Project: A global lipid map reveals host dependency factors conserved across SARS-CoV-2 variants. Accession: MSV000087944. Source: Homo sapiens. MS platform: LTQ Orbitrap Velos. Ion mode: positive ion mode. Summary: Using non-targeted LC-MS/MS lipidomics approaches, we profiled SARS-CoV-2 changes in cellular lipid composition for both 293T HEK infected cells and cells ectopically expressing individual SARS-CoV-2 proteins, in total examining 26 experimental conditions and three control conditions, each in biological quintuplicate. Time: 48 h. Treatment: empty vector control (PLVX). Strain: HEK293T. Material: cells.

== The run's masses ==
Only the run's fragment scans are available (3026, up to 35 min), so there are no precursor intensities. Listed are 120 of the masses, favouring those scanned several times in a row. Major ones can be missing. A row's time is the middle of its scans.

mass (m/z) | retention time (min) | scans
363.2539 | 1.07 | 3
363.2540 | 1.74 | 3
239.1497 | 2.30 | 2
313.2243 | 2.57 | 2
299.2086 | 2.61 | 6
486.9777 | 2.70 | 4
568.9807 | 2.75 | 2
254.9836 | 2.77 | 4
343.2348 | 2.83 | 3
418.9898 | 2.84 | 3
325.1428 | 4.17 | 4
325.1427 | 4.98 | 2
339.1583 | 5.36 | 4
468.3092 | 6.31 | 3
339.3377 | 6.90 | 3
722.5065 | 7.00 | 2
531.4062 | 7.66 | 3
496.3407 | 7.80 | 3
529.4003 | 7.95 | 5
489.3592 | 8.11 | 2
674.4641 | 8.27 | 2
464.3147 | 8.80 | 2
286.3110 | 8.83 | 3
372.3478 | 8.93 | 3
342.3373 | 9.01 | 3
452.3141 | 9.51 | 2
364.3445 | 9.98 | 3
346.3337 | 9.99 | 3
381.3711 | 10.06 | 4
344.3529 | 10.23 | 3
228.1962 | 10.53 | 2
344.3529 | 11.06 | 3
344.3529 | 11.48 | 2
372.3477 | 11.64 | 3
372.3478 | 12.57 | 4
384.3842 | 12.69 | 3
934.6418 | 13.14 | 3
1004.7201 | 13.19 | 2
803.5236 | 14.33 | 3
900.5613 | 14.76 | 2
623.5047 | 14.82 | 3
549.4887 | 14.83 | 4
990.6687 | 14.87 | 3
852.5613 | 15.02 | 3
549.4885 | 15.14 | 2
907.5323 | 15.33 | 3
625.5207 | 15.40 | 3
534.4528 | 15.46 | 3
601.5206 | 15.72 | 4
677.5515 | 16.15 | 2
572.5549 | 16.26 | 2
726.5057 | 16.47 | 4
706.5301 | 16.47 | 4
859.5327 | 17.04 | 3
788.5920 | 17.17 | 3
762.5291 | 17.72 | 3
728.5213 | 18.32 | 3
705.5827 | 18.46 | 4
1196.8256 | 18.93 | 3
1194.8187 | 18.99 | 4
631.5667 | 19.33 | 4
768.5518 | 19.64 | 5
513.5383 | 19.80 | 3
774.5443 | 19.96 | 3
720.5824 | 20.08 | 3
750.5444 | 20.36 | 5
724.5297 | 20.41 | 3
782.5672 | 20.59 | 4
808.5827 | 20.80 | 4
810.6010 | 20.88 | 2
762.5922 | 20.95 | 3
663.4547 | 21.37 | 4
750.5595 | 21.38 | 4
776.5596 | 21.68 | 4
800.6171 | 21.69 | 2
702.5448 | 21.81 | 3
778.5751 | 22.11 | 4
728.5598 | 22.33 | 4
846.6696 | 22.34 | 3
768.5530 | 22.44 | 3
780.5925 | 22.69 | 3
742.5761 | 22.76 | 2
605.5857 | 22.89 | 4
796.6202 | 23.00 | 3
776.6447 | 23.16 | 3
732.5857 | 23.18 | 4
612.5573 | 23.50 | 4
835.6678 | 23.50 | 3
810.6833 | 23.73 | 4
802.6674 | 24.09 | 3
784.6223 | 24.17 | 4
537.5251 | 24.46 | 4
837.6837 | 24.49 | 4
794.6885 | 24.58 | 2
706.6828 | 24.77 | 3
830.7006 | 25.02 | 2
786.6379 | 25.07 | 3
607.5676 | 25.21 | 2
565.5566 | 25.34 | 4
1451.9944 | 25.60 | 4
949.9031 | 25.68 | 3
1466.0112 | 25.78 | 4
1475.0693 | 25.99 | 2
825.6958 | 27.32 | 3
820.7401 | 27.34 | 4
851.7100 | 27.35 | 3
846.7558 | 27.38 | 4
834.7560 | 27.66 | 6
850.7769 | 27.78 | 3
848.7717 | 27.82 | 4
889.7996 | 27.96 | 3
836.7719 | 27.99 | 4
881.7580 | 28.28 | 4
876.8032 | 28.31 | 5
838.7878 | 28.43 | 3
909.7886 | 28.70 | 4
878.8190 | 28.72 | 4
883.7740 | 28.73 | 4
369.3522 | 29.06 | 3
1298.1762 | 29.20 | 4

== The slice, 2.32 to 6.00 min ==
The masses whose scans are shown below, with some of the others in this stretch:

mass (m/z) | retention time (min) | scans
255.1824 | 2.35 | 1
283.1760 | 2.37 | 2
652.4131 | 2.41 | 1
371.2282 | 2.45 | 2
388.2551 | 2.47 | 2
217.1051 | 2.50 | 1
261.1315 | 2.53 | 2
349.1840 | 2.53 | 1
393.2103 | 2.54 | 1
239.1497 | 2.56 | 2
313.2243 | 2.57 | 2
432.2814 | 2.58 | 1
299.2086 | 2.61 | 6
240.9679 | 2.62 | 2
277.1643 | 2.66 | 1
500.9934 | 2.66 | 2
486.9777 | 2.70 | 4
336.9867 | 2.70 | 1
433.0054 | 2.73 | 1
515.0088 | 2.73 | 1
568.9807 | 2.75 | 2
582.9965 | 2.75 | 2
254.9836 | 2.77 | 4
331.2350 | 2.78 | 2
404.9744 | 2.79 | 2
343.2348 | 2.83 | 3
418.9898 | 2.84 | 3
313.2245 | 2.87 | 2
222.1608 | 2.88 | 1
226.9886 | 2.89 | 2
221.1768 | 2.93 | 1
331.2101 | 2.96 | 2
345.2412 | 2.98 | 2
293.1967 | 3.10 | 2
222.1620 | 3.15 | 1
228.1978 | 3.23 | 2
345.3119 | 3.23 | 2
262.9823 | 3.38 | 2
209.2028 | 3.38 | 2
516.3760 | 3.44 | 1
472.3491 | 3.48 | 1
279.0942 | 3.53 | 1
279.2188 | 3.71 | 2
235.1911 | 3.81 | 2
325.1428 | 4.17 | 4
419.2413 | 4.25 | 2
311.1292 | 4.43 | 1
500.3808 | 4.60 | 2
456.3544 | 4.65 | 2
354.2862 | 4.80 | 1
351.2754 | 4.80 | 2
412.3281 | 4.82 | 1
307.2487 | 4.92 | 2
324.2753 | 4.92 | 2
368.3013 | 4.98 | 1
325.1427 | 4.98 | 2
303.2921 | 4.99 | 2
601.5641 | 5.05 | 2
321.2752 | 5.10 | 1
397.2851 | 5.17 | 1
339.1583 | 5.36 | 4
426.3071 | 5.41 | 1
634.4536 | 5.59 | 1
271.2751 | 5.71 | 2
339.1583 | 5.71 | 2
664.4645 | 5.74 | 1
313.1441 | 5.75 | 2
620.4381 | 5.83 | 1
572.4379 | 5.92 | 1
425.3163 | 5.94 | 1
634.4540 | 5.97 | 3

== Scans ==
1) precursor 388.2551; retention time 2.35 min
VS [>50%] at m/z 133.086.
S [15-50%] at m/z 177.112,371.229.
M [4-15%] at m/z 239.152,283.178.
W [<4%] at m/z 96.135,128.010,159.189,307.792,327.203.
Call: C16H34O9, seen as [M+NH4]+; assigned to Octaethylene glycol, OCCOCCOCCOCCOCCOCCOCCOCCO. Likely class: Organooxygen compounds.
Possible structures for C16H34O9 [M+NH4]+ (probability): Octaethylene glycol, OCCOCCOCCOCCOCCOCCOCCOCCO (0.91); none of these (0.09)
Peak formulas, by exact mass: 133.086: C6H13O3+ (*CCOCCOCCO); 177.112: C8H17O4+ (*CCOCCOCCOCCO); 371.229: C16H35O9+

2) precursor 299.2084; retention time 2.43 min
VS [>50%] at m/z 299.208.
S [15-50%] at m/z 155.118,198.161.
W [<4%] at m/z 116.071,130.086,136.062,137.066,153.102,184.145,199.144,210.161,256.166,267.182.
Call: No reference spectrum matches. Tentative formulas, best first: C14H27N4O3+, score 0.72. If right, neutral C14H26N4O3, [M+H]+. Assuming C14H27N4O3+: peaks explained: 267.182 C13H23N4O2+, 256.166 C12H22N3O3+, 210.161 C11H20N3O+, 198.161 C10H20N3O+, 184.145 C9H18N3O+, 155.118 C8H15N2O+, 153.102 C8H13N2O+, 116.071 C5H10NO2+.

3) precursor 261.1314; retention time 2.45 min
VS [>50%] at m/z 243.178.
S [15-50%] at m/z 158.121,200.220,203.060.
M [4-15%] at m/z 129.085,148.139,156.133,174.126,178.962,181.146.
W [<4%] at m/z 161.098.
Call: Ion formula C10H22NaO6+; adduct and structure open. This ion alone may not settle the call. Much of the strong signal is not assigned to this ion.

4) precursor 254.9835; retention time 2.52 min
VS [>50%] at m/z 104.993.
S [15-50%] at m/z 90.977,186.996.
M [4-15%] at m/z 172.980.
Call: Probably not a sample metabolite as such: salt cluster ion, C5H7O6Na4+.

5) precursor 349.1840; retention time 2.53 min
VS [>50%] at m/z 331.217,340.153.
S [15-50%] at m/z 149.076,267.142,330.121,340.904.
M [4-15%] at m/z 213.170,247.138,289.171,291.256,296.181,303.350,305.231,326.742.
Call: Ion formula probably C14H30NaO8+. This ion alone may not settle the call. Much of the strong signal is not assigned to this ion.

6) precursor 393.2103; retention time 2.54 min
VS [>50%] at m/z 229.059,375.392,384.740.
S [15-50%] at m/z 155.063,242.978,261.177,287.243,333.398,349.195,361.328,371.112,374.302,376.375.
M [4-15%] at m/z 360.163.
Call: Comes out with scan 1, and the two masses fit one molecule, C16H34O9, as [M+NH4]+ there and [M+Na]+ here. That would make the ion C16H34NaO9+.

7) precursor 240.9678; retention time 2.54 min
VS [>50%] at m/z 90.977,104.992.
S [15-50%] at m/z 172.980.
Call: Probably not a sample metabolite as such: salt cluster ion, C4H5O6Na4+.

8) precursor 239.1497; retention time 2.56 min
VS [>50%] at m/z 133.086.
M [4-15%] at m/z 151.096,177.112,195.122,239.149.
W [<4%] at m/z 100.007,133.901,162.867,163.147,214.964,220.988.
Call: Tentatively pentaethylene glycol, OCCOCCOCCOCCOCCO or a related isomer (C10H22O6, [M+H]+). This scan alone may not settle the call.
Possible structures for C10H22O6 [M+H]+ (probability): pentaethylene glycol, OCCOCCOCCOCCOCCO (0.27); none of these (0.73)
Peak formulas, by exact mass: 133.086: C6H13O3+; 151.096: C6H15O4+; 177.112: C8H17O4+; 239.149: C10H23O6+ precursor

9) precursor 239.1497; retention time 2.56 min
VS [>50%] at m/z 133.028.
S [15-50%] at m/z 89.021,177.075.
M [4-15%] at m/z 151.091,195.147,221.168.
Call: Ion formula C10H23O6+; adduct and structure open. This scan alone may not settle the call. Much of the strong signal is not assigned to this ion.

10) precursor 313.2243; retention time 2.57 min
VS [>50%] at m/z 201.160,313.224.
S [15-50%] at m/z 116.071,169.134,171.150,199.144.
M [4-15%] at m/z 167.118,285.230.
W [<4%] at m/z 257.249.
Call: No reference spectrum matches. Tentative formulas, best first: C15H29N4O3+, score 0.17. By mass alone: 171.150 C9H19N2O+, 169.134 C9H17N2O+, 167.118 C9H15N2O+, 116.071 C5H10NO2+.

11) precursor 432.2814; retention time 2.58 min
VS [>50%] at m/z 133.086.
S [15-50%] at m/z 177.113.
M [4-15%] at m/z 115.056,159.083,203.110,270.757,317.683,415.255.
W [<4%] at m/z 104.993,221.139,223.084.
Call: [M+NH4]+ of C18H38O10, probably Nonaethylene glycol, OCCOCCOCCOCCOCCOCCOCCOCCOCCO. Likely class: Organooxygen compounds.
Possible structures for C18H38O10 [M+NH4]+ (probability): Nonaethylene glycol, OCCOCCOCCOCCOCCOCCOCCOCCOCCO (0.89); none of these (0.11)
Peak formulas, by exact mass: 133.086: C6H13O3+ (*CCOCCOCCO); 177.113: C8H17O4+ (*CCOCCOCCOCCO); 415.255: C18H39O10+

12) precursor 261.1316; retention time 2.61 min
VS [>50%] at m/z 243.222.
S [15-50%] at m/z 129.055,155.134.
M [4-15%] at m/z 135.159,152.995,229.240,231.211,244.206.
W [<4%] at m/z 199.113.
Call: Elutes with scan 8, and together they fit one molecule, C10H22O6, as [M+H]+ there and [M+Na]+ here. That would make the ion C10H22NaO6+.

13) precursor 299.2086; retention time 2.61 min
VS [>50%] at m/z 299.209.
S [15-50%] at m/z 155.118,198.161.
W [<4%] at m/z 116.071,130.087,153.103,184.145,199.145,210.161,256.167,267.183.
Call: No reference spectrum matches. Tentative formulas, best first: C14H27N4O3+, score 0.50. By mass alone: 155.118 C8H15N2O+, 116.071 C5H10NO2+.

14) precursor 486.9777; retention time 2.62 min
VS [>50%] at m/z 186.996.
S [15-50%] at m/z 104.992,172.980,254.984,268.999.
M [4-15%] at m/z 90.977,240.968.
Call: Probably not a sample metabolite as such: salt cluster ion, C10H12O10F3Na6+.

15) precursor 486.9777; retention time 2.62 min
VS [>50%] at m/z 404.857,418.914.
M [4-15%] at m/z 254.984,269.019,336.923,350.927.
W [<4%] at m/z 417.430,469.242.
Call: Reads as inorganic or metal-containing ion.

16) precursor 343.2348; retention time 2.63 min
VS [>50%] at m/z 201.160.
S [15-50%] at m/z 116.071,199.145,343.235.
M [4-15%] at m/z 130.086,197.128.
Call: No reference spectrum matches. Tentative formulas, best first: C16H31N4O4+, score 0.50. By mass alone: 130.086 C6H12NO2+, 116.071 C5H10NO2+.

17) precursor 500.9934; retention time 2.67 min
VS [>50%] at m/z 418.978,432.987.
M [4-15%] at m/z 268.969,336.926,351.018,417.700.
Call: Reads as inorganic or metal-containing ion.

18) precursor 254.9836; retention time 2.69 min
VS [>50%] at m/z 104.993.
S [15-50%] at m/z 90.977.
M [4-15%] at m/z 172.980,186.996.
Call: Probably not a sample metabolite as such: salt cluster ion, C5H7O6Na4+.

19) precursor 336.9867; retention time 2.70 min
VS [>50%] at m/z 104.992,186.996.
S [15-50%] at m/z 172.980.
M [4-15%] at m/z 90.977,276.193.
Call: Reads as inorganic or metal-containing ion. This scan alone may not settle the call.

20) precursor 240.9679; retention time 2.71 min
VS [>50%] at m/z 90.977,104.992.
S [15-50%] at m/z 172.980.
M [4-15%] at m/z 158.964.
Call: Probably not a sample metabolite as such: salt cluster ion, C4H5O6Na4+.

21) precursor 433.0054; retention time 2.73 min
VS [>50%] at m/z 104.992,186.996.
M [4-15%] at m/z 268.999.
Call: Probably not a sample metabolite as such: salt cluster ion, C10H15O10Na6+.

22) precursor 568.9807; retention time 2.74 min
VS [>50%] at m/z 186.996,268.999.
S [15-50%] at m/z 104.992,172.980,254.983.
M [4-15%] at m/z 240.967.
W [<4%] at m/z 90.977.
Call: Probably not a sample metabolite as such: salt cluster ion, C12H15O12F3Na7+.

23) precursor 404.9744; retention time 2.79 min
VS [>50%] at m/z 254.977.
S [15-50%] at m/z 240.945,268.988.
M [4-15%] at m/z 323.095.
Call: Reads as inorganic or metal-containing ion.

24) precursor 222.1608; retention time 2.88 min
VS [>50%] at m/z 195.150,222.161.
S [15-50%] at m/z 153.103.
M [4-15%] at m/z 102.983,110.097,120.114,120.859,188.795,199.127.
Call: Ion formula probably C12H20N3O+. This scan alone may not settle the call.
Peak formulas, by exact mass: 110.097: C7H12N+; 120.114: C4H14N3O+; 153.103: C8H13N2O+; 195.150: C11H19N2O+; 222.161: C12H20N3O+ precursor

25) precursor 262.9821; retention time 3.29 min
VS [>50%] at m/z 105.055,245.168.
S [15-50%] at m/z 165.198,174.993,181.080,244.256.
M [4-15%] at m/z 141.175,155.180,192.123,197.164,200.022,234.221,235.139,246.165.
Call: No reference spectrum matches. No confident formula.

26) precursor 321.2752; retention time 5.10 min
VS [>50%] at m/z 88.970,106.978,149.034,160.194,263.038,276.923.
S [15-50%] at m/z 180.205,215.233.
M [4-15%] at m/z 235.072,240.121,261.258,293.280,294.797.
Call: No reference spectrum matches. No confident formula. Precursor loses CO to 293.280.

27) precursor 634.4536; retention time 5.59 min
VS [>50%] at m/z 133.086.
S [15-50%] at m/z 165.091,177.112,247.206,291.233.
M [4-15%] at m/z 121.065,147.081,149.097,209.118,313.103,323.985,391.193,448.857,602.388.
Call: Nonoxynol-9, CCCCCCCCCc1ccc(OCCOCCOCCOCCOCCOCCOCCOCCOCCO)cc1 or a close isomer (C33H60O10, [M+NH4]+). Likely class: Phenol ethers.
Possible structures for C33H60O10 [M+NH4]+ (probability): Nonoxynol-9, CCCCCCCCCc1ccc(OCCOCCOCCOCCOCCOCCOCCOCCOCCO)cc1 (0.37); CCC(C)CC(C)(CC)c1ccc(OCCOCCOCCOCCOCCOCCOCCOCCOCCO)cc1 (0.06); CCC(C)CCC(CC)c1ccc(OCCOCCOCCOCCOCCOCCOCCOCCOCCO)cc1 (0.05); CCCCCCC(C)(C)c1ccc(OCCOCCOCCOCCOCCOCCOCCOCCOCCO)cc1 (0.04); none of these (0.48)
Peak formulas, by exact mass: 121.065: C8H9O+; 133.086: C6H13O3+; 147.081: C10H11O+; 149.097: C10H13O+; 165.091: C10H13O2+; 177.112: C8H17O4+; 209.118: C12H17O3+; 247.206: C17H27O+; 291.233: C19H31O2+

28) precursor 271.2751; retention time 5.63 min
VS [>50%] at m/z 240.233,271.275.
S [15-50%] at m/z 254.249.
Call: C16H35N2O+; most likely C16H34N2O as [M+H]+. No structure assigned.
Possible structures for C16H34N2O [M+H]+ (probability): N-(3-aminopropyl)-N-methyldodecanamide, CCCCCCCCCCCC(=O)N(C)CCCN (0.15); N-[3-(methylamino)propyl]dodecanamide, CCCCCCCCCCCC(=O)NCCCNC (0.10); none of these (0.75)
Peak formulas, by exact mass: 240.233: C15H30NO+; 254.249: C16H32NO+; 271.275: C16H35N2O+ precursor

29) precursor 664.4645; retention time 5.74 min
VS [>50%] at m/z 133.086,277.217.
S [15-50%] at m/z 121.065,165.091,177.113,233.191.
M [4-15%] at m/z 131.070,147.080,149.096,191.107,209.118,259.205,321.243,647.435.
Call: C34H66NO11+; most likely C34H62O11 as [M+NH4]+. No structure assigned. Likely class: Benzene and substituted derivatives.
Possible structures for C34H62O11 [M+NH4]+ (probability): Oxtoxynol-10, CC(C)(C)CC(C)(C)c1ccc(OCCOCCOCCOCCOCCOCCOCCOCCOCCOCCO)cc1 (0.47); CCCCCCCCc1ccc(OCCOCCOCCOCCOCCOCCOCCOCCOCCOCCO)cc1 (0.09); CCCCCC(C)(C)c1ccc(OCCOCCOCCOCCOCCOCCOCCOCCOCCOCCO)cc1 (0.03); none of these (0.41)
Peak formulas, by exact mass: 121.065: C8H9O+; 131.070: C6H11O3+; 133.086: C6H13O3+; 147.080: C10H11O+; 149.096: C10H13O+; 165.091: C10H13O2+; 177.113: C8H17O4+; 191.107: C12H15O2+; 209.118: C12H17O3+; 233.191: C16H25O+; 259.205: C18H27O+; 277.217: C18H29O2+; 321.243: C20H33O3+

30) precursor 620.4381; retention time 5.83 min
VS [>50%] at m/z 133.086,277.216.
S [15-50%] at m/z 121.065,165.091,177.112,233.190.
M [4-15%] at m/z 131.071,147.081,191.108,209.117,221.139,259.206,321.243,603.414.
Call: C32H62NO10+; most likely C32H58O10 as [M+NH4]+. No structure assigned. Likely class: Benzene and substituted derivatives.
Possible structures for C32H58O10 [M+NH4]+ (probability): Igepal CA, CC(C)(C)CC(C)(C)c1ccc(OCCOCCOCCOCCOCCOCCOCCOCCOCCO)cc1 (0.44); CCCCCCCCc1ccc(OCCOCCOCCOCCOCCOCCOCCOCCOCCO)cc1 (0.14); none of these (0.42)
Peak formulas, by exact mass: 121.065: C8H9O+; 131.071: C6H11O3+; 133.086: C6H13O3+; 147.081: C10H11O+; 165.091: C10H13O2+; 177.112: C8H17O4+; 191.108: C12H15O2+; 209.117: C12H17O3+; 221.139: C10H21O5+; 233.190: C16H25O+; 259.206: C18H27O+; 277.216: C18H29O2+; 321.243: C20H33O3+

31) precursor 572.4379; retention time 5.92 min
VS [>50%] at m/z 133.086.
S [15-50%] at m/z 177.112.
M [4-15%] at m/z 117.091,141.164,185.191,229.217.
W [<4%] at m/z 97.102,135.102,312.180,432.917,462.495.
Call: C28H62NO10+; most likely C28H58O10 as [M+NH4]+. No structure assigned. Likely class: Organooxygen compounds.
Possible structures for C28H58O10 [M+NH4]+ (probability): CCCCCCCCCCOCCOCCOCCOCCOCCOCCOCCOCCOCCO (0.50); CC(C)CCCCCCCOCCOCCOCCOCCOCCOCCOCCOCCOCCO (0.05); none of these (0.45)
Peak formulas, by exact mass: 117.091: C6H13O2+; 133.086: C6H13O3+; 141.164: C10H21+; 177.112: C8H17O4+; 185.191: C12H25O+; 229.217: C14H29O2+

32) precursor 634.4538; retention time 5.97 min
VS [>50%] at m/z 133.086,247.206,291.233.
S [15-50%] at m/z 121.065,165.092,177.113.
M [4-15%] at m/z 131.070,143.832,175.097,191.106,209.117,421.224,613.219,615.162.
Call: Nonoxynol-9, CCCCCCCCCc1ccc(OCCOCCOCCOCCOCCOCCOCCOCCOCCO)cc1 or a close isomer (C33H60O10, [M+NH4]+). Likely class: Phenol ethers.
Possible structures for C33H60O10 [M+NH4]+ (probability): Nonoxynol-9, CCCCCCCCCc1ccc(OCCOCCOCCOCCOCCOCCOCCOCCOCCO)cc1 (0.37); CCC(C)CC(C)(CC)c1ccc(OCCOCCOCCOCCOCCOCCOCCOCCOCCO)cc1 (0.06); CCC(C)CCC(CC)c1ccc(OCCOCCOCCOCCOCCOCCOCCOCCOCCO)cc1 (0.05); CCCCCCC(C)(C)c1ccc(OCCOCCOCCOCCOCCOCCOCCOCCOCCO)cc1 (0.04); none of these (0.48)
Peak formulas, by exact mass: 121.065: C8H9O+; 131.070: C6H11O3+; 133.086: C6H13O3+; 165.092: C10H13O2+; 175.097: C8H15O4+; 177.113: C8H17O4+; 191.106: C12H15O2+; 209.117: C12H17O3+; 247.206: C17H27O+; 291.233: C19H31O2+

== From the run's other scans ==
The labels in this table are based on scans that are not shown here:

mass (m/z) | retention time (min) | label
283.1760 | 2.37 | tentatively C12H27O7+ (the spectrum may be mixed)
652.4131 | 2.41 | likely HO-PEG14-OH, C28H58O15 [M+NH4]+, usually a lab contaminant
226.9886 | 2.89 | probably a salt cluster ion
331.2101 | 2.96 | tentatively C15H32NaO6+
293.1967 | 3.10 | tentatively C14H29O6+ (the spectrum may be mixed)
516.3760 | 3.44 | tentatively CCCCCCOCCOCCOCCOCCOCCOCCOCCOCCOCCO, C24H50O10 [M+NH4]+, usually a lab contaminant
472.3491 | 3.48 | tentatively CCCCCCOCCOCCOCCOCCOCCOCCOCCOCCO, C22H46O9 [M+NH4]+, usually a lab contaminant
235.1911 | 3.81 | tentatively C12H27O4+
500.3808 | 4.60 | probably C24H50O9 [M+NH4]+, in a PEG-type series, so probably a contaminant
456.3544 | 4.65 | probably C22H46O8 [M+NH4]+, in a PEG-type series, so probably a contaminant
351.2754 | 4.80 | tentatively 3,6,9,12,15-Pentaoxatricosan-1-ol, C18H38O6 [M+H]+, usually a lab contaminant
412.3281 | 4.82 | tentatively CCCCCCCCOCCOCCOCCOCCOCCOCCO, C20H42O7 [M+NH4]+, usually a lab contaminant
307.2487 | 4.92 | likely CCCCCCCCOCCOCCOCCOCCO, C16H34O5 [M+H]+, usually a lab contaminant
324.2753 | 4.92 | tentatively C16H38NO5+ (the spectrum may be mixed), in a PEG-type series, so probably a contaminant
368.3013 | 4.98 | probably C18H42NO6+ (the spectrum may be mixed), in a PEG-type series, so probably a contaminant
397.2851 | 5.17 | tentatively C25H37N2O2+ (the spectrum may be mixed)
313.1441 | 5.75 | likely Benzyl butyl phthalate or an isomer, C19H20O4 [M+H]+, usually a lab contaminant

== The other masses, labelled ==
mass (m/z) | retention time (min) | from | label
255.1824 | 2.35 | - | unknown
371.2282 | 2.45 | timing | probably [M+H]+ of the molecule that gives 388.2551 (Octaethylene glycol), usually a lab contaminant
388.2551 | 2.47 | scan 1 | Octaethylene glycol, C16H34O9 [M+NH4]+, usually a lab contaminant
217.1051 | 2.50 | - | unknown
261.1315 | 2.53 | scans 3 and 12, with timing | probably [M+Na]+ of the molecule that gives 239.1497 (tentatively pentaethylene glycol or an isomer), usually a lab contaminant
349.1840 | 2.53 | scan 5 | tentatively C14H30NaO8+ (the spectrum may be mixed)
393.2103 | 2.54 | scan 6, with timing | probably [M+Na]+ of the molecule that gives 388.2551 (Octaethylene glycol), usually a lab contaminant
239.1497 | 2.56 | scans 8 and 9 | tentatively pentaethylene glycol or an isomer, C10H22O6 [M+H]+, usually a lab contaminant
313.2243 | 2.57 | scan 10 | unknown
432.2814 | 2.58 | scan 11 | likely Nonaethylene glycol, C18H38O10 [M+NH4]+, usually a lab contaminant
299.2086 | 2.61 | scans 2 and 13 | unknown
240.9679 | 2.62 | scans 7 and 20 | probably a salt cluster ion
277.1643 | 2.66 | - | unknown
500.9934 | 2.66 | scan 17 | probably an inorganic or metal-containing ion
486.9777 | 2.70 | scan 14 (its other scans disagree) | probably a salt cluster ion
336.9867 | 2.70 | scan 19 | probably an inorganic or metal-containing ion
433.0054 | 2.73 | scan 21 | probably a salt cluster ion
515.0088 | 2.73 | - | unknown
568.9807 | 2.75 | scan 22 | probably a salt cluster ion
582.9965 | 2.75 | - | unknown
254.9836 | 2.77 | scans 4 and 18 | probably a salt cluster ion
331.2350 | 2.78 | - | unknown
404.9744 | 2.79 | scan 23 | probably an inorganic or metal-containing ion
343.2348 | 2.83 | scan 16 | unknown
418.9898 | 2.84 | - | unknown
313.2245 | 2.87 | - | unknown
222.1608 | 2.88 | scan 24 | tentatively C12H20N3O+
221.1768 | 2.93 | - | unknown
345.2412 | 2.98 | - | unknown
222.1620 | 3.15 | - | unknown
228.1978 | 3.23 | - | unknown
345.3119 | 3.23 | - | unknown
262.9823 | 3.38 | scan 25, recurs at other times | unknown (perhaps background, or a peak's tail)
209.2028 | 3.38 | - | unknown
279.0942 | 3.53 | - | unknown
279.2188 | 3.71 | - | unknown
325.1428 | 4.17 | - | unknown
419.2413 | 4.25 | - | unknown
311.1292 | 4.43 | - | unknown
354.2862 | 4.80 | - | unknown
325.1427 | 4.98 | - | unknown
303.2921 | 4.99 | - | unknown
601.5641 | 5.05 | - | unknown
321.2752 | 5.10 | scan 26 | unknown
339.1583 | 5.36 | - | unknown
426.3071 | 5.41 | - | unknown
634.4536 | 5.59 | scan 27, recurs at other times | Nonoxynol-9 or an isomer, C33H60O10 [M+NH4]+, usually a lab contaminant (perhaps background, or a peak's tail)
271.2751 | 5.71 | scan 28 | probably C16H34N2O [M+H]+
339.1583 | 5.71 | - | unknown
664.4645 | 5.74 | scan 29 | probably C34H62O11 [M+NH4]+, in a PEG-type series, so probably a contaminant
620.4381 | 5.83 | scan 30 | probably C32H58O10 [M+NH4]+, in a PEG-type series, so probably a contaminant
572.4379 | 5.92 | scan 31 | probably C28H58O10 [M+NH4]+, in a PEG-type series, so probably a contaminant
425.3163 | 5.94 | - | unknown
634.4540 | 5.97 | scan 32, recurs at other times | Nonoxynol-9 or an isomer, C33H60O10 [M+NH4]+, usually a lab contaminant (perhaps background, or a peak's tail)

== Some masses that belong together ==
- At 2.47 min, 3 masses probably come from one molecule, Octaethylene glycol (C16H34O9), usually a lab contaminant: 388.2551 [M+NH4]+, 371.2282 [M+H]+ and 393.2103 [M+Na]+.
- At 2.56 min, 2 masses probably come from one molecule, tentatively pentaethylene glycol or an isomer (C10H22O6), usually a lab contaminant: 239.1497 [M+H]+ and 261.1315 [M+Na]+.